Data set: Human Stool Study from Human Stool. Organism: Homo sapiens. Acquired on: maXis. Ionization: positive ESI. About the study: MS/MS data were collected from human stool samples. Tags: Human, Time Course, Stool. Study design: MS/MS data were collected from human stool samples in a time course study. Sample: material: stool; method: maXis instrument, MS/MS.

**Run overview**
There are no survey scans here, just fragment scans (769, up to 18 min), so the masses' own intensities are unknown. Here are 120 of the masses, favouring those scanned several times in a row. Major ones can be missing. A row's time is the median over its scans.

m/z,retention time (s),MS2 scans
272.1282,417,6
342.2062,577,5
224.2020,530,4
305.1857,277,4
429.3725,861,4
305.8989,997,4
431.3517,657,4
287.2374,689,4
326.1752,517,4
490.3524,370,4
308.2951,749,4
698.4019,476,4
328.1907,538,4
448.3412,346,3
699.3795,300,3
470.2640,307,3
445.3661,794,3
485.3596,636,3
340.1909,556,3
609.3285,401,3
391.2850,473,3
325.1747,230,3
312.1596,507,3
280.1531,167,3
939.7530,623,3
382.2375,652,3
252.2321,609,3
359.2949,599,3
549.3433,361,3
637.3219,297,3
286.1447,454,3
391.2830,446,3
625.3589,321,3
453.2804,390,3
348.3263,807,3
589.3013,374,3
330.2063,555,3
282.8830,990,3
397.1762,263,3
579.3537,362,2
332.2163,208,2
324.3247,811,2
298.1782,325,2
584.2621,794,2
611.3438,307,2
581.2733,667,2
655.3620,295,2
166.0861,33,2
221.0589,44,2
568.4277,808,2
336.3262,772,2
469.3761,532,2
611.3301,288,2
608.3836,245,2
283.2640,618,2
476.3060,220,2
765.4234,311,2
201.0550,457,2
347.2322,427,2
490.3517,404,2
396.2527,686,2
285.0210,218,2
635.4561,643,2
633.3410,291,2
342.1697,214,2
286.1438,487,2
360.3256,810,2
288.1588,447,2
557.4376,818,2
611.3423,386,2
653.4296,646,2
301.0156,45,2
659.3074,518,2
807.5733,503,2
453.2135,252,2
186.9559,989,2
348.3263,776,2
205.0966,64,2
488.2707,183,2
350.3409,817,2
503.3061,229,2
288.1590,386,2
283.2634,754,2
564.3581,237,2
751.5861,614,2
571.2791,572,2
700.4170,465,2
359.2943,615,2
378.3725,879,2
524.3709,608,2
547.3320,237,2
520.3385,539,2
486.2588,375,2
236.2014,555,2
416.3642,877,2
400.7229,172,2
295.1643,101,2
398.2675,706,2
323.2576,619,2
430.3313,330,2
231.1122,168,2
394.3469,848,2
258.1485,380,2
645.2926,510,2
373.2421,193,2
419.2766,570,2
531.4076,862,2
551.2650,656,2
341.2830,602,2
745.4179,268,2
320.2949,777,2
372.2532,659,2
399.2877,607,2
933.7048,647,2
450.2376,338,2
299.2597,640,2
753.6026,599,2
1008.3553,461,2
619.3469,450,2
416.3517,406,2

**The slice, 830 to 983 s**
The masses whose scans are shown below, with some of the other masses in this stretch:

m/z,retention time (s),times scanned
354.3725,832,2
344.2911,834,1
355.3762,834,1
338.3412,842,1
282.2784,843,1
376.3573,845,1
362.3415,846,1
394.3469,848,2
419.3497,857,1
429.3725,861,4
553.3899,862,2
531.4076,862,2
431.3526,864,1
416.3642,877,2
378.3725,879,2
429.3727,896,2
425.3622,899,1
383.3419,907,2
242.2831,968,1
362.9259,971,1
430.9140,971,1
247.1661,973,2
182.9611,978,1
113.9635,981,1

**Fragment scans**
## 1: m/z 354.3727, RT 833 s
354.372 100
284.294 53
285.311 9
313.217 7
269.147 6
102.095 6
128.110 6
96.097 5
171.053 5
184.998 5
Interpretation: Tentative composition C23H48NO+. Confidence 0.79.
Assigned peaks: 284.294 C18H38NO+ (loss of C5H10); 354.372 C23H48NO+ (precursor)

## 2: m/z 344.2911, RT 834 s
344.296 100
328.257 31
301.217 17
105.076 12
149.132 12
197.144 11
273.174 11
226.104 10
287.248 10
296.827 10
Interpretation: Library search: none. No confident formula. Fragments with one fitting formula: 149.132 C11H17+.

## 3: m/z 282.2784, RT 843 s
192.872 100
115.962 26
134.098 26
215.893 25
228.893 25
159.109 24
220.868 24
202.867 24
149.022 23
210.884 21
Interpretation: Tentative composition C18H36NO+. Some main peaks are unassigned, so the spectrum may be mixed.

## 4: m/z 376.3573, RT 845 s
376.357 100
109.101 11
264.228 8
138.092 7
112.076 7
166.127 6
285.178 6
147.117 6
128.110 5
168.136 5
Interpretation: Tentative composition C25H46NO+.

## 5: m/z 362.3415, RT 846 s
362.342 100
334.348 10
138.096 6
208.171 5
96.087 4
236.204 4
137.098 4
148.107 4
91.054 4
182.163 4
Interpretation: Tentative composition C24H44NO+.

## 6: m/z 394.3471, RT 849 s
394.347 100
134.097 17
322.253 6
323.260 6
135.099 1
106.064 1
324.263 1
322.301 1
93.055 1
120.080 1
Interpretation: [M+H]+ of C28H43N, probably DODPA, CC(C)(C)CC(C)(C)c1ccc(Nc2ccc(C(C)(C)CC(C)(C)C)cc2)cc1. Confidence 0.71. Class: Benzene and substituted derivatives.
Ranked candidates for C28H43N [M+H]+: DODPA, CC(C)(C)CC(C)(C)c1ccc(Nc2ccc(C(C)(C)CC(C)(C)C)cc2)cc1, p=71%; CCCCCC(C)(C)c1ccc(Nc2ccc(C(C)(C)CCCCC)cc2)cc1, p=12%; CCC(C)(C)C(C)(C)c1ccc(Nc2ccc(C(C)(C)C(C)(C)CC)cc2)cc1, p=4%; none of these, p=13%
Assigned peaks: 106.064 C7H8N+; 134.097 C9H12N+; 322.253 C23H32N+ (loss of C5H12); 323.260 C23H33N+•; 394.347 C28H44N+ (precursor)

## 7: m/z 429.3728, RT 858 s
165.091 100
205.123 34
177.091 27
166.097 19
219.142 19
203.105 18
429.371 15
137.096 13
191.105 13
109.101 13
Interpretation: Likely formula C29H48O2 ([M+H]+, ion C29H49O2+). Confidence 0.70. Class: Prenol lipids.
Assigned peaks: 109.101 C8H13+; 137.096 C9H13O+; 165.091 C10H13O2+; 177.091 C11H13O2+; 191.105 C12H15O2+; 203.105 C13H15O2+; 205.123 C13H17O2+; 429.371 C29H49O2+ (precursor)

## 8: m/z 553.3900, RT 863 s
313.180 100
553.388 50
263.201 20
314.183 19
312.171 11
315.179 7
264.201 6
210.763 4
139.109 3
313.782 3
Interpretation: Tentative composition C30H58NaO5S+. Confidence 0.67.
Ranked candidates for C30H58O5S [M+Na]+: Didodecyl 3,3'-sulphinylbispropionate, CCCCCCCCCCCCOC(=O)CC[S+]([O-])CCC(=O)OCCCCCCCCCCCC, p=35%; none of these, p=65%
Assigned peaks: 263.201 C17H27O2+; 553.388 C30H58NaO5S+ (precursor)

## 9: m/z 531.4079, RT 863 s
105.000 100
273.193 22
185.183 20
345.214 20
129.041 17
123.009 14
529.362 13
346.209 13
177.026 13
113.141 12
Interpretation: Tentatively CCCCCCCCCCCCOC(=O)CCSCCC(=O)OCCCCCCC(O)CCCCC or a related isomer (C30H58O5S, [M+H]+). Some main peaks are unassigned, so the spectrum may be mixed.

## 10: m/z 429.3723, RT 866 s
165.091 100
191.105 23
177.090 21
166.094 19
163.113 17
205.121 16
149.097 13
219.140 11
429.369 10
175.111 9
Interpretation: Likely formula C29H48O2 ([M+H]+, ion C29H49O2+). Confidence 0.73.
Assigned peaks: 149.097 C10H13O+; 163.113 C11H15O+; 165.091 C10H13O2+; 175.111 C12H15O+; 177.090 C11H13O2+; 191.105 C12H15O2+; 205.121 C13H17O2+; 429.369 C29H49O2+ (precursor)

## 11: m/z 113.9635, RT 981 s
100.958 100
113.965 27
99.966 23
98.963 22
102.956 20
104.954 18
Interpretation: Likely inorganic or metal-containing ion. Confidence 0.80.

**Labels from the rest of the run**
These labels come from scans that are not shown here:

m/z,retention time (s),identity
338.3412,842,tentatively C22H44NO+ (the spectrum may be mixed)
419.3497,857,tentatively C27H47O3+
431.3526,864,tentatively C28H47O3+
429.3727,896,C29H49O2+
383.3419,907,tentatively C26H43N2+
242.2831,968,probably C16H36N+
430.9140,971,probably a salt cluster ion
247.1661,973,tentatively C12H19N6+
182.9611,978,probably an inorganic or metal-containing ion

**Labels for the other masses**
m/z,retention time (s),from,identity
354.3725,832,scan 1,tentatively C23H48NO+
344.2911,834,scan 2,unlabelled
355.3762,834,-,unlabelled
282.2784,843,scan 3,tentatively C18H36NO+ (the spectrum may be mixed)
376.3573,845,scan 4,tentatively C25H46NO+
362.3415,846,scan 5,tentatively C24H44NO+
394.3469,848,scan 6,"likely DODPA, C28H43N [M+H]+, usually a lab contaminant"
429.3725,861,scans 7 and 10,probably C29H48O2 [M+H]+
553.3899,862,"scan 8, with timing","probably [M+Na]+ of the molecule that gives 531.4076 (tentatively CCCCCCCCCCCCOC(=O)CCSCCC(=O)OCCCCCCC(O)CCCCC or an isomer), usually a lab contaminant"
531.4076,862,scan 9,"tentatively CCCCCCCCCCCCOC(=O)CCSCCC(=O)OCCCCCCC(O)CCCCC or an isomer, C30H58O5S [M+H]+ (the spectrum may be mixed), usually a lab contaminant"
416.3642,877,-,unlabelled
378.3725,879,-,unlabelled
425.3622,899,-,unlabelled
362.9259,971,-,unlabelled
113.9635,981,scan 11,probably an inorganic or metal-containing ion

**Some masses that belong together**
- At 862 s, 2 masses probably come from one molecule, tentatively CCCCCCCCCCCCOC(=O)CCSCCC(=O)OCCCCCCC(O)CCCCC or an isomer (C30H58O5S), usually a lab contaminant: 531.4076 [M+H]+ and 553.3899 [M+Na]+.